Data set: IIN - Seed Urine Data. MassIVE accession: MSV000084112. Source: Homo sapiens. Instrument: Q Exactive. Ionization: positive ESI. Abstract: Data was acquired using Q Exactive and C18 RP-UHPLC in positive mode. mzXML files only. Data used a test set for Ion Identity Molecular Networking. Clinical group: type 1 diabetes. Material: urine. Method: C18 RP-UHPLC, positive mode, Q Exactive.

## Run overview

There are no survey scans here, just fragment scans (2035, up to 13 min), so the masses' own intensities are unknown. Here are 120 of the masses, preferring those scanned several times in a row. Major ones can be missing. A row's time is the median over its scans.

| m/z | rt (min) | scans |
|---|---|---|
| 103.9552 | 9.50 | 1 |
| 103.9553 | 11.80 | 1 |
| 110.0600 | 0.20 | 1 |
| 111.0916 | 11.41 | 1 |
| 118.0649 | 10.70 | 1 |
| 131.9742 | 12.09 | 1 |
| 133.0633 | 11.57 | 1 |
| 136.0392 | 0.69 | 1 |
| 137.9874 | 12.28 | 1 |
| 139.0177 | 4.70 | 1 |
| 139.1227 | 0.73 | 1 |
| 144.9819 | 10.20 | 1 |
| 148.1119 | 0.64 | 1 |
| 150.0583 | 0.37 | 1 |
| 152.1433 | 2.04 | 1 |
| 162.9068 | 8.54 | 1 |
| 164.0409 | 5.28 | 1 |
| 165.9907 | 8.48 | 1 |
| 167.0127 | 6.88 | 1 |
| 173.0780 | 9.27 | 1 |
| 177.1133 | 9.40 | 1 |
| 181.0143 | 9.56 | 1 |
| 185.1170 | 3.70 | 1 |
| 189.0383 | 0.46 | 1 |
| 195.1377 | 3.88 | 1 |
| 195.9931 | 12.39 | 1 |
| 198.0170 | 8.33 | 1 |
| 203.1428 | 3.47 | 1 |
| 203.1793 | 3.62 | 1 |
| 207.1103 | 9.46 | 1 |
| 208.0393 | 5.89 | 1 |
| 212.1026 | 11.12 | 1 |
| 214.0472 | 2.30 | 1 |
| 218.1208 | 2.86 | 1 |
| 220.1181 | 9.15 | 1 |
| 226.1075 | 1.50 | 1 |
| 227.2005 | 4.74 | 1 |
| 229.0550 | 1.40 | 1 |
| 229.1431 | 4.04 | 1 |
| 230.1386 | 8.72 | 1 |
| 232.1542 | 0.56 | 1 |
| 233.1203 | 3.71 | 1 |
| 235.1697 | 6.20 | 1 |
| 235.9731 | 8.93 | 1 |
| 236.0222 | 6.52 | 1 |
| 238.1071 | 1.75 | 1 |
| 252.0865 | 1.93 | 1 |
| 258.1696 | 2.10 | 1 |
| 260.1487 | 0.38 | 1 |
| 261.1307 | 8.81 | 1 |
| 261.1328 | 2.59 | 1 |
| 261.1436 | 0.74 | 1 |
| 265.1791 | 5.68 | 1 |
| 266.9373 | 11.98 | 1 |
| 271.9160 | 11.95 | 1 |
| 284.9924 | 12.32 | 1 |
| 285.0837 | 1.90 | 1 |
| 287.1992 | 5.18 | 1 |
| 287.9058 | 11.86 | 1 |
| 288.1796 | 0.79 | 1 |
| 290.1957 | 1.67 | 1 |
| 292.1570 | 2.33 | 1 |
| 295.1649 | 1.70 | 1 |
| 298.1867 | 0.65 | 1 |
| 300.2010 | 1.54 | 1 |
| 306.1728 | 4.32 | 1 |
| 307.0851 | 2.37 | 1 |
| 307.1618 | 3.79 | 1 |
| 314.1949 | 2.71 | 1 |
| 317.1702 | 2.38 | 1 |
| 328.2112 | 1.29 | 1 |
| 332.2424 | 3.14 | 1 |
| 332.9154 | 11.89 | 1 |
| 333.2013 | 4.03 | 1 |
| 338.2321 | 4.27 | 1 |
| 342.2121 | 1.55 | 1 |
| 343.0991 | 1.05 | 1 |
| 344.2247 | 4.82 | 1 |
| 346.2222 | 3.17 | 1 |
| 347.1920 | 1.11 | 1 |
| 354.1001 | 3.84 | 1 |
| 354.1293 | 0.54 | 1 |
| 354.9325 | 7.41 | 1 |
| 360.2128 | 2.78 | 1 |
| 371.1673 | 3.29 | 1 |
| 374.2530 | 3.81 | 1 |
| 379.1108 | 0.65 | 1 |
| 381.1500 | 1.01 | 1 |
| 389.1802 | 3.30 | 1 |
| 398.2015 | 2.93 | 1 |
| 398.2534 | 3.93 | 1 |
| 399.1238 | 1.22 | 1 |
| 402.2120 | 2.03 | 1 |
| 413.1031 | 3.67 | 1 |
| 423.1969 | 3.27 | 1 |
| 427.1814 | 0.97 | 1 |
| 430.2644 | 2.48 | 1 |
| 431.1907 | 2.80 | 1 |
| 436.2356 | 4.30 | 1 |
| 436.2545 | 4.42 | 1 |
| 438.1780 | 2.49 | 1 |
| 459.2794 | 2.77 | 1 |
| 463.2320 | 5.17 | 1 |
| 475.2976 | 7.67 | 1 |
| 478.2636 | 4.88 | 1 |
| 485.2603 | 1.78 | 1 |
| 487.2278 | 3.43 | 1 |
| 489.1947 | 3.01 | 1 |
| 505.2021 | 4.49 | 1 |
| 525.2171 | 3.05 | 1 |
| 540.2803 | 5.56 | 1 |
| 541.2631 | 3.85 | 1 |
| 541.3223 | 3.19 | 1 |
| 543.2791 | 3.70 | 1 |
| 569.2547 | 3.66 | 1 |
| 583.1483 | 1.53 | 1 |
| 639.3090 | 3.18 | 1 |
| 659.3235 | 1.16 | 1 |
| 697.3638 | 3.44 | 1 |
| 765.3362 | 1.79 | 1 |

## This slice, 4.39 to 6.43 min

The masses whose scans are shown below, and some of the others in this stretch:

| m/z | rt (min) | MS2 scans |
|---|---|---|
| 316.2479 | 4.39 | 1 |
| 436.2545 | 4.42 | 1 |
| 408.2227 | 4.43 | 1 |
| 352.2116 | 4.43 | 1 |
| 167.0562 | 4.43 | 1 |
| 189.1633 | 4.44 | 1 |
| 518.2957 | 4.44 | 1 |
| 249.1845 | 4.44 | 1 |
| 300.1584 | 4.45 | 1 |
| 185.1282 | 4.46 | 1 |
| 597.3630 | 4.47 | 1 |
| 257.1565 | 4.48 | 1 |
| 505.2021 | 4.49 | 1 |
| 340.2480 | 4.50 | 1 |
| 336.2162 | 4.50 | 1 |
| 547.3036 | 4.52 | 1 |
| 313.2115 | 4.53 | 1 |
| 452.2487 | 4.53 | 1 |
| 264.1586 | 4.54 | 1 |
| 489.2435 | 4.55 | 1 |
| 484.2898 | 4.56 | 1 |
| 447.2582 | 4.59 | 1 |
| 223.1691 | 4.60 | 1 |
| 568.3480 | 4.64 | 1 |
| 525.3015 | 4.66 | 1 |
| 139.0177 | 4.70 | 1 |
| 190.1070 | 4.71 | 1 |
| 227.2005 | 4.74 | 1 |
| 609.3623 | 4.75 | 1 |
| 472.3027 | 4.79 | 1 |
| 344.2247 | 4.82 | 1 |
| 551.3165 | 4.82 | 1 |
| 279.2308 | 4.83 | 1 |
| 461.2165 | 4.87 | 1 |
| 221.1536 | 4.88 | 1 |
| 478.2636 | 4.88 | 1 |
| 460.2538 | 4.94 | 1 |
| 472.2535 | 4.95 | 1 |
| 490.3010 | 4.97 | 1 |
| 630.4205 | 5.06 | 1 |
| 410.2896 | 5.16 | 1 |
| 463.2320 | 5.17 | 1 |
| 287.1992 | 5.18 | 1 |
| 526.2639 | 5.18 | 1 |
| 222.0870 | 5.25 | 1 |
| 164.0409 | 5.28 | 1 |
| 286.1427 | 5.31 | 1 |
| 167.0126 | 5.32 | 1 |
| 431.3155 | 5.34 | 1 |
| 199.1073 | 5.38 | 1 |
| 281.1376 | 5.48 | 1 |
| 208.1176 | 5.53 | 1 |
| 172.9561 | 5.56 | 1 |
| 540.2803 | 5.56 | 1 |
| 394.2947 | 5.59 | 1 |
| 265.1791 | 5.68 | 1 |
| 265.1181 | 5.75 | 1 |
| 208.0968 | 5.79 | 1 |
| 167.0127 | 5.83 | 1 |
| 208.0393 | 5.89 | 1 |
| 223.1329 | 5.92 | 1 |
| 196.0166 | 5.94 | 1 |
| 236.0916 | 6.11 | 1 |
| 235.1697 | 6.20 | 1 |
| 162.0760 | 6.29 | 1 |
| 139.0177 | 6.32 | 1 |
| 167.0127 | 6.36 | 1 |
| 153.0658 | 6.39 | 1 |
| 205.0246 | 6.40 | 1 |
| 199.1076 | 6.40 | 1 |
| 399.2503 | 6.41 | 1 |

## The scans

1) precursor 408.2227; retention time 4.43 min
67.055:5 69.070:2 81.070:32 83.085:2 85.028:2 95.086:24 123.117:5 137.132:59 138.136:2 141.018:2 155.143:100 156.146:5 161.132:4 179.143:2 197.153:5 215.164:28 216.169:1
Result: C18H34NO9+; most likely C18H30O9 as [M+NH4]+. No structure assigned.
Peaks:
  67.055 C5H7+
  81.070 C6H9+
  95.086 C7H11+
  123.117 C9H15+
  137.132 C10H17+
  155.143 C10H19O+
  197.153 C12H21O2+
  215.164 C12H23O3+

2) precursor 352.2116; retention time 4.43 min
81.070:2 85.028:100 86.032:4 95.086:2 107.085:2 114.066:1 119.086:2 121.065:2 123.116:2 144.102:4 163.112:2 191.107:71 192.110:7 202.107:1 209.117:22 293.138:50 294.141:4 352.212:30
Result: Ion formula C19H30NO5+; adduct and structure open.
Peaks:
  85.028 C4H5O2+
  191.107 C12H15O2+
  209.117 C12H17O3+
  293.138 C16H21O5+ (C3H9N lost)
  352.212 C19H30NO5+ precursor

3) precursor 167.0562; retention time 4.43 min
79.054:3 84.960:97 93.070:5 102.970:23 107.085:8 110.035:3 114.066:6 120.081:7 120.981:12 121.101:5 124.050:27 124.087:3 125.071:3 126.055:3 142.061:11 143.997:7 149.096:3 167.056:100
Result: C6H7N4O2+; most likely C6H6N4O2 as [M+H]+. No structure assigned. Much of the strong signal is not assigned to this ion.

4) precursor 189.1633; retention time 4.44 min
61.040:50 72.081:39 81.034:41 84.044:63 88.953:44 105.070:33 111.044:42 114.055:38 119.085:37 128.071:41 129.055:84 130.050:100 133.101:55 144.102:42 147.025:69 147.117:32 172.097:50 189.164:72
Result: Ion formula C14H21+; adduct and structure open. Possibly formed in the source. Much of the strong signal is not assigned to this ion.

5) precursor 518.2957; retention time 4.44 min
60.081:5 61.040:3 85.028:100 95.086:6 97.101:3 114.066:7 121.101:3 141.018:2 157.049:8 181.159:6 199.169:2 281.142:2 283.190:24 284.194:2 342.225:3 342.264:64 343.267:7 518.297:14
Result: Losses from the precursor: C6H8O6 to 342.264. Low-mass fragments fit 157.049 C7H9O4+, 114.066 C4H8N3O+, 95.086 C7H11+, 85.028 C4H5O2+, 60.081 C3H10N+. Commonly read as 85.028 (the acylcarnitine marker), though other structures fit.

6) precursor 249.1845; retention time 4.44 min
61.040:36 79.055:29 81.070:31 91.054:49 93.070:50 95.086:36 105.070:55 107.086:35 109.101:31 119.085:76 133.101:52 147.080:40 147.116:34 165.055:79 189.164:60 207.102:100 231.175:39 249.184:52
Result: Ion formula C16H25O2+; adduct and structure open.
Peaks:
  79.055 C6H7+
  81.070 C6H9+
  91.054 C7H7+
  93.070 C7H9+
  95.086 C7H11+
  105.070 C8H9+
  107.086 C8H11+
  109.101 C8H13+
  119.085 C9H11+
  133.101 C10H13+
  147.080 C10H11O+
  147.116 C11H15+
  189.164 C14H21+ (C2H4O2 lost)
  231.175 C16H23O+ (H2O lost)
  249.184 C16H25O2+ precursor

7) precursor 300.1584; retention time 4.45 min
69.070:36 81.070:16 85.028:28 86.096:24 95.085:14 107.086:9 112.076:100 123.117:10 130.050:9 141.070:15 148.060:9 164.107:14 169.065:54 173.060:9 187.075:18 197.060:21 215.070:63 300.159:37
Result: C18H22NO3+; most likely C18H21NO3 as [M+H]+. No structure assigned.
Chance of each structure for C18H21NO3 [M+H]+:
  44% O=C(C=CC=CC=Cc1ccc(O)c(O)c1)N1CCCCC1
  3% O=C(CC=CC=Cc1ccc2c(c1)OCO2)N1CCCCC1
  53% not listed
Peaks:
  69.070 C5H9+
  81.070 C6H9+
  85.028 C4H5O2+
  86.096 C5H12N+
  95.085 C7H11+
  107.086 C8H11+
  112.076 C6H10NO+
  123.117 C9H15+
  130.050 C5H8NO3+
  141.070 C11H9+
  164.107 C10H14NO+
  169.065 C12H9O+
  173.060 C11H9O2+
  187.075 C12H11O2+
  197.060 C13H9O2+
  215.070 C13H11O3+ (C5H11N lost)
  300.159 C18H22NO3+ precursor

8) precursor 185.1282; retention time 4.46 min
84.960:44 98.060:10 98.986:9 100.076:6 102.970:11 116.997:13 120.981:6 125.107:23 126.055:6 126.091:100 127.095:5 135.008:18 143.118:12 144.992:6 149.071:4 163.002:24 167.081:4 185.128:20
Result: C9H17N2O2+; most likely C9H16N2O2 as [M+H]+. No structure assigned.
Chance of each structure for C9H16N2O2 [M+H]+:
  46% N-[3-(2-oxopyrrolidin-1-yl)propyl]acetamide, CC(=O)NCCCN1CCCC1=O
  54% not listed
Peaks:
  98.060 C5H8NO+ (C4H9NO lost)
  100.076 C5H10NO+ (C4H7NO lost)
  125.107 C7H13N2+ (C2H4O2 lost)
  126.055 C6H8NO2+ (C3H9N lost)
  126.091 C7H12NO+ (C2H5NO lost)
  143.118 C7H15N2O+ (C2H2O lost)
  185.128 C9H17N2O2+ precursor

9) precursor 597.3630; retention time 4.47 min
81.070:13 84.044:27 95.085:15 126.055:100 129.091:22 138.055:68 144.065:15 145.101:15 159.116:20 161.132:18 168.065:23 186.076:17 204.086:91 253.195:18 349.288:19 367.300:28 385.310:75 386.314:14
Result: Best ion formula, uncertain: C32H53O10+. Much of the strong signal is not assigned to this ion.

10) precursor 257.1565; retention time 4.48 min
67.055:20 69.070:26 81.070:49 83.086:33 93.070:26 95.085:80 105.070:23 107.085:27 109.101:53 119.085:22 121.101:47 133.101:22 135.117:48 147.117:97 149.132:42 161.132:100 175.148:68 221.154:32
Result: Best ion formula, uncertain: C14H25O2S+.
Peaks:
  67.055 C5H7+
  69.070 C5H9+
  81.070 C6H9+
  83.086 C6H11+
  93.070 C7H9+
  95.085 C7H11+
  105.070 C8H9+
  107.085 C8H11+
  109.101 C8H13+
  119.085 C9H11+
  121.101 C9H13+
  133.101 C10H13+
  135.117 C10H15+
  147.117 C11H15+
  149.132 C11H17+
  161.132 C12H17+
  175.148 C13H19+
  221.154 C14H21O2+

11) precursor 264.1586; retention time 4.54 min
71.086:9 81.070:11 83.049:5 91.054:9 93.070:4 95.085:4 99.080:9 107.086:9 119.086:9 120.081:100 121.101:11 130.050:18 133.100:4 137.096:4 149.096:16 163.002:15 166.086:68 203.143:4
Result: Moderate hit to Phe-C6:0, C(Cc1ccccc1)(NC(=O)CCCCC)C(=O)O; C15H21NO3 as [M+H]+. The formula is firmer than the structure.
Peaks:
  71.086 C5H11+
  81.070 C6H9+
  91.054 C7H7+
  93.070 C7H9+
  95.085 C7H11+
  99.080 C6H11O+
  107.086 C8H11+
  119.086 C9H11+
  120.081 C8H10N+
  121.101 C9H13+
  130.050 C5H8NO3+
  133.100 C10H13+
  166.086 C9H12NO2+ (C6H10O lost)
  203.143 C14H19O+ (CH3NO2 lost)

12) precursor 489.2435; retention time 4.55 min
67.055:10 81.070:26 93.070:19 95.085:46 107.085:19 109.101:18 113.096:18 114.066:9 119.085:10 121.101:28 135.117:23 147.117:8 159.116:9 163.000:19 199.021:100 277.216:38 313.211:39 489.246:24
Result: Androsterone glucuronide, CC12CCC3C(CCC4CC(OC5OC(C(=O)O)C(O)C(O)C5O)CCC43C)C1CCC2=O or a close isomer (C25H38O8, [M+Na]+).
Chance of each structure for C25H38O8 [M+Na]+:
  47% Androsterone glucuronide, CC12CCC3C(CCC4CC(OC5OC(C(=O)O)C(O)C(O)C5O)CCC43C)C1CCC2=O
  5% 5alpha-dihydrotestosterone 17-O-(beta-glucuronate), CC12CCC(=O)CC1CCC1C2CCC2(C)C(OC3OC(C(=O)O)C(O)C(O)C3O)CCC12
  48% not listed
Peaks:
  67.055 C5H7+
  81.070 C6H9+
  93.070 C7H9+
  95.085 C7H11+
  107.085 C8H11+
  109.101 C8H13+
  113.096 C7H13O+
  119.085 C9H11+
  121.101 C9H13+
  135.117 C10H15+
  147.117 C11H15+
  159.116 C12H15+
  163.000 C6H4NaO4+
  199.021 C6H8NaO6+
  277.216 C18H29O2+
  489.246 C25H38NaO8+ precursor

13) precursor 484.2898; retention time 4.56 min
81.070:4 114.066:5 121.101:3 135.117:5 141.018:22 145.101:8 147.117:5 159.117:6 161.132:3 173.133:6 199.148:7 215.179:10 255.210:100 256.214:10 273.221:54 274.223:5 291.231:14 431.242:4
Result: Comes out with scan 12, and the two masses fit one molecule, C25H38O8, as [M+Na]+ there and [M+NH4]+ here. Likely Androsterone glucuronide, CC12CCC3C(CCC4CC(OC5OC(C(=O)O)C(O)C(O)C5O)CCC43C)C1CCC2=O or a close isomer (C25H38O8, [M+NH4]+). Likely class: Steroids and steroid derivatives.
Peaks:
  135.117 C10H15+
  141.018 C6H5O4+
  145.101 C11H13+
  147.117 C11H15+
  159.117 C12H15+
  173.133 C13H17+
  199.148 C15H19+
  215.179 C16H23+
  255.210 C19H27+
  273.221 C19H29O+
  291.231 C19H31O2+
  431.242 C25H35O6+ (2 H2O + NH3 lost)

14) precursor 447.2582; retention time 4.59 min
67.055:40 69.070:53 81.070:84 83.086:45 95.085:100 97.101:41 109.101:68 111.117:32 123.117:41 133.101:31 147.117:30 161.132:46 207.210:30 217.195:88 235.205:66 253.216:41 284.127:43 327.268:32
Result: Best ion formula, uncertain: C22H39O9+.
Peaks:
  67.055 C5H7+
  69.070 C5H9+
  81.070 C6H9+
  83.086 C6H11+
  95.085 C7H11+
  97.101 C7H13+
  109.101 C8H13+
  111.117 C8H15+
  123.117 C9H15+
  133.101 C10H13+
  147.117 C11H15+
  161.132 C12H17+
  207.210 C15H27+
  217.195 C16H25+
  235.205 C16H27O+
  253.216 C16H29O2+

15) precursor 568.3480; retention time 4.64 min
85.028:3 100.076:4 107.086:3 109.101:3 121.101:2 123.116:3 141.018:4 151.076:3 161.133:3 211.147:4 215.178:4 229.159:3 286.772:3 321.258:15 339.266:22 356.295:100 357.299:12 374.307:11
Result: C30H50NO9+; most likely C30H49NO9 as [M+H]+. No structure assigned. Likely class: Steroids and steroid derivatives.
Chance of each structure for C30H49NO9 [M+H]+:
  20% CC(CCC(N)=O)C1CCC2C3CCC4CC(OC5OC(C(=O)O)C(O)C(O)C5O)CCC4(C)C3CC(O)C12C (in silico)
  80% not listed
Peaks:
  100.076 C5H10NO+
  141.018 C6H5O4+
  211.147 C16H19+
  356.295 C24H38NO+

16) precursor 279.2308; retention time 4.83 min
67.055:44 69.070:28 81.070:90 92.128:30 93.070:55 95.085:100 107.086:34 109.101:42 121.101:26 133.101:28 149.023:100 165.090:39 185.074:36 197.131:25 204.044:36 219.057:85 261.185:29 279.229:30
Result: Best ion formula, uncertain: C18H31O2+.
Peaks:
  67.055 C5H7+
  69.070 C5H9+
  81.070 C6H9+
  93.070 C7H9+
  95.085 C7H11+
  107.086 C8H11+
  109.101 C8H13+
  121.101 C9H13+
  133.101 C10H13+
  279.229 C18H31O2+ precursor

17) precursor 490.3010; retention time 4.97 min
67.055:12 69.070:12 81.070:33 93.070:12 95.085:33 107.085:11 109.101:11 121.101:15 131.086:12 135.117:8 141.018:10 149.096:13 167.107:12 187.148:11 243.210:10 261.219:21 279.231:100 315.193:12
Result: C24H44NO9+; most likely C24H40O9 as [M+NH4]+. No structure assigned. Likely class: Fatty Acyls.
Peaks:
  67.055 C5H7+
  69.070 C5H9+
  81.070 C6H9+
  93.070 C7H9+
  95.085 C7H11+
  107.085 C8H11+
  109.101 C8H13+
  121.101 C9H13+
  131.086 C10H11+
  135.117 C10H15+
  141.018 C6H5O4+
  149.096 C10H13O+
  167.107 C10H15O2+
  187.148 C14H19+
  243.210 C18H27+

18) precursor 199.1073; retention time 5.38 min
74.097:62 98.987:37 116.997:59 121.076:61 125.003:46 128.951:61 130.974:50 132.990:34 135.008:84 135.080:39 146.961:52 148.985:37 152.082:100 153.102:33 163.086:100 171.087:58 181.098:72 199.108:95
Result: Best ion formula, uncertain: C9H15N2O3+.

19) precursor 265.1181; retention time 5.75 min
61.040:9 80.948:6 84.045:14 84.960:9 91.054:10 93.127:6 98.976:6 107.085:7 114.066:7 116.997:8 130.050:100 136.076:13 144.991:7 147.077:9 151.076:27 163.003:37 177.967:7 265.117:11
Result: [M+H]+ of C13H16N2O4, probably Phenylacetylglutamine, NC(=O)CCC(NC(=O)Cc1ccccc1)C(=O)O. Likely class: Carboxylic acids and derivatives.
Chance of each structure for C13H16N2O4 [M+H]+:
  90% Phenylacetylglutamine, NC(=O)CCC(NC(=O)Cc1ccccc1)C(=O)O
  10% not listed
Peaks:
  84.045 C4H6NO+
  91.054 C7H7+ benzyl/tropylium
  107.085 C8H11+
  130.050 C5H8NO3+ (*C(CCC(N)=O)C(=O)O)
  136.076 C8H10NO+ (*NC(=O)Cc1ccccc1)
  147.077 C5H11N2O3+ (*NC(CCC(N)=O)C(=O)O)
  151.076 C9H11O2+
  265.117 C13H17N2O4+ precursor

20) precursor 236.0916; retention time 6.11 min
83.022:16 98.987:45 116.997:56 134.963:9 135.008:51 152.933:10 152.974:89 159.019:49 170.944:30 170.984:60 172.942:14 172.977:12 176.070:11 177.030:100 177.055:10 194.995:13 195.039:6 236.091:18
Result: Probably not a sample metabolite as such: calcium adduct ion, CaC6H18N3O4+.

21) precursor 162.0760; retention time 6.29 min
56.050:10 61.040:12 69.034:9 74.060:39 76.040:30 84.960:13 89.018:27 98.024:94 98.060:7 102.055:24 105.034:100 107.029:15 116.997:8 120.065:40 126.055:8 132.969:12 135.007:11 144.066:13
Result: C6H12NO4+; most likely C6H11NO4 as [M+H]+. No structure assigned.
Chance of each structure for C6H11NO4 [M+H]+:
  6% N-acetyl-threonine, CC(=O)NC(C(=O)O)C(C)O
  4% 3-hydroxybutyroyl glycine, CC(O)CC(=O)NCC(=O)O
  90% not listed
Peaks:
  56.050 C3H6N+
  69.034 C4H5O+ (C2H7NO3 lost)
  74.060 C3H8NO+ (C3H4O3 lost)
  76.040 C2H6NO2+ (C4H6O2 lost)
  98.024 C4H4NO2+
  98.060 C5H8NO+ (CH2O2 + H2O lost)
  102.055 C4H8NO2+ (C2H4O2 lost)
  120.065 C4H10NO3+ (C2H2O lost)
  126.055 C6H8NO2+ (2 H2O lost)
  144.066 C6H10NO3+ (H2O lost)

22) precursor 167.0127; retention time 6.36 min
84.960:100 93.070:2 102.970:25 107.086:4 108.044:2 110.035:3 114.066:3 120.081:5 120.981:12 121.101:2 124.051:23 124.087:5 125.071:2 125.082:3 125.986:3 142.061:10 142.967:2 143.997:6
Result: Reads as inorganic or metal-containing ion. A better scan would help confirm this.

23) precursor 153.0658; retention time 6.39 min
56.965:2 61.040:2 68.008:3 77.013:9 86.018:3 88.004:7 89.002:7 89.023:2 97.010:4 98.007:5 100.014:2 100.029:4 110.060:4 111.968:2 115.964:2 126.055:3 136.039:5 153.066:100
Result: [M+H]+ of C7H8N2O2, probably N1-Methyl-2-pyridone-5-carboxamide, Cn1cc(C(N)=O)ccc1=O.

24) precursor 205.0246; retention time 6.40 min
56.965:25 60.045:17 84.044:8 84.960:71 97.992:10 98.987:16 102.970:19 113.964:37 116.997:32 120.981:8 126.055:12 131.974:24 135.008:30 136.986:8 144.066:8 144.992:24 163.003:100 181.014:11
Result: Reads as inorganic or metal-containing ion.

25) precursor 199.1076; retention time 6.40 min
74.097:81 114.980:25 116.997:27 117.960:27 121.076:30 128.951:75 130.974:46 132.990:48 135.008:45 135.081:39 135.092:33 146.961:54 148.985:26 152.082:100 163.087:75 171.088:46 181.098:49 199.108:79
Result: Best ion formula, uncertain: C9H15N2O3+.

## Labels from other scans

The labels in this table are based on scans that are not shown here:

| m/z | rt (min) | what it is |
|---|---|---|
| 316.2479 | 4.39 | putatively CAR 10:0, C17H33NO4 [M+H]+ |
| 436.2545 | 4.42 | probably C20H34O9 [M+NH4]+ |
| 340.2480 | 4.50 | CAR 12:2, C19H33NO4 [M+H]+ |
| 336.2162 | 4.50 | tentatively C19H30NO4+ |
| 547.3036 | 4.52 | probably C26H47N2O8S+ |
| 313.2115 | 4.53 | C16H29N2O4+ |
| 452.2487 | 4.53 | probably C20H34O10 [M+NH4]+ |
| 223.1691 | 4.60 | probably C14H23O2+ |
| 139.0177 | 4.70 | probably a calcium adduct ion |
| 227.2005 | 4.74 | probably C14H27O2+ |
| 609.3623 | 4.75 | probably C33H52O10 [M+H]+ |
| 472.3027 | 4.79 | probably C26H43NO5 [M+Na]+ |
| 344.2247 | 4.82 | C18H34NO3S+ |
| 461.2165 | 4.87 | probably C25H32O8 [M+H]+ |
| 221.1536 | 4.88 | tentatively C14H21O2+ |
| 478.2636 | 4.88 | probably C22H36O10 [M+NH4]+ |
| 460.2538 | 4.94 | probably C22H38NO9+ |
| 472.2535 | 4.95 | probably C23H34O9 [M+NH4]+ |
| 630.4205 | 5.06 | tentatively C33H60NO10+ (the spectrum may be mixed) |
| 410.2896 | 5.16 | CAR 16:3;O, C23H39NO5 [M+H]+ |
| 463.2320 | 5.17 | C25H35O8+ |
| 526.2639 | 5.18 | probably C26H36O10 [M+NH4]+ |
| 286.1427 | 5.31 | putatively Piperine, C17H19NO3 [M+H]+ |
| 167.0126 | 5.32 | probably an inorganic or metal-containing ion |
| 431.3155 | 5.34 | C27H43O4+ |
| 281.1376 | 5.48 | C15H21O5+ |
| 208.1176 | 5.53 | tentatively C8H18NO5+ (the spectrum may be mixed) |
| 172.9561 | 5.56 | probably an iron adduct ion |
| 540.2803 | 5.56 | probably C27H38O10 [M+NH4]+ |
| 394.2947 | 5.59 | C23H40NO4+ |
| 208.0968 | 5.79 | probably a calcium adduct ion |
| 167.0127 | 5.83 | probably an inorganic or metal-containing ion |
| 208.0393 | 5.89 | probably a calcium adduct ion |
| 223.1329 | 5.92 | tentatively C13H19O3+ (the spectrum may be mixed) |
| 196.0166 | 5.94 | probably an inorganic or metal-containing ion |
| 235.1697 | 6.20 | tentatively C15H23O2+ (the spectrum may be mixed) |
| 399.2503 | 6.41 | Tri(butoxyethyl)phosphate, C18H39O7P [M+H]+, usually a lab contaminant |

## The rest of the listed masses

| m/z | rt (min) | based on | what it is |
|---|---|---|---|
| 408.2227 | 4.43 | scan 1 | probably C18H30O9 [M+NH4]+ |
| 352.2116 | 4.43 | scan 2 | C19H30NO5+ |
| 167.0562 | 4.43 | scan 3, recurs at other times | probably C6H6N4O2 [M+H]+ (the spectrum may be mixed) (perhaps background, or a peak's tail) |
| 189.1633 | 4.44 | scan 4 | probably C14H21+ (the spectrum may be mixed) |
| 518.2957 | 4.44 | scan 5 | unknown |
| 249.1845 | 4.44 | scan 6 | C16H25O2+ |
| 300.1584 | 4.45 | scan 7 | probably C18H21NO3 [M+H]+ |
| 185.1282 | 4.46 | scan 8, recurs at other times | probably C9H16N2O2 [M+H]+ (perhaps background, or a peak's tail) |
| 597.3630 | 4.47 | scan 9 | tentatively C32H53O10+ (the spectrum may be mixed) |
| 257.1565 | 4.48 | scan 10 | tentatively C14H25O2S+ |
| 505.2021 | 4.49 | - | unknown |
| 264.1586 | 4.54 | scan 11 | tentatively Phe-C6:0 or an isomer, C15H21NO3 [M+H]+ |
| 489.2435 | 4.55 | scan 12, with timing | probably [M+Na]+ of the molecule that gives 484.2898 (likely Androsterone glucuronide or an isomer) |
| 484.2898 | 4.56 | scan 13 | likely Androsterone glucuronide or an isomer, C25H38O8 [M+NH4]+ |
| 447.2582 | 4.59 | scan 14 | tentatively C22H39O9+ |
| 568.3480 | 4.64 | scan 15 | probably C30H49NO9 [M+H]+ |
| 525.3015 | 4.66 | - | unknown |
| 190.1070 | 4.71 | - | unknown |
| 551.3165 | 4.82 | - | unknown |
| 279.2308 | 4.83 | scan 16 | tentatively C18H31O2+ |
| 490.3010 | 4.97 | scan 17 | probably C24H40O9 [M+NH4]+ |
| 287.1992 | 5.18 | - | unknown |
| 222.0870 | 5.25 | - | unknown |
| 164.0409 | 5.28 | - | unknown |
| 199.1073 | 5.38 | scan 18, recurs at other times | tentatively C9H15N2O3+ (perhaps background, or a peak's tail) |
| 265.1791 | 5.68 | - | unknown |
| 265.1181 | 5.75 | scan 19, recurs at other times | likely Phenylacetylglutamine, C13H16N2O4 [M+H]+ (perhaps background, or a peak's tail) |
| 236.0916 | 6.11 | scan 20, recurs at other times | probably a calcium adduct ion (perhaps background, or a peak's tail) |
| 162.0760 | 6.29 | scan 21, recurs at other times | probably C6H11NO4 [M+H]+ (perhaps background, or a peak's tail) |
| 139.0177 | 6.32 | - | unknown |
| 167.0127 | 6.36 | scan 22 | probably an inorganic or metal-containing ion |
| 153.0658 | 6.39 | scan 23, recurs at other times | likely N1-Methyl-2-pyridone-5-carboxamide, C7H8N2O2 [M+H]+ (perhaps background, or a peak's tail) |
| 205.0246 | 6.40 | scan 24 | probably an inorganic or metal-containing ion |
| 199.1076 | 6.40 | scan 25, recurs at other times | tentatively C9H15N2O3+ (perhaps background, or a peak's tail) |

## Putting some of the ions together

- At 4.56 min, 2 masses probably come from one molecule, likely Androsterone glucuronide or an isomer (C25H38O8): 484.2898 [M+NH4]+ and 489.2435 [M+Na]+.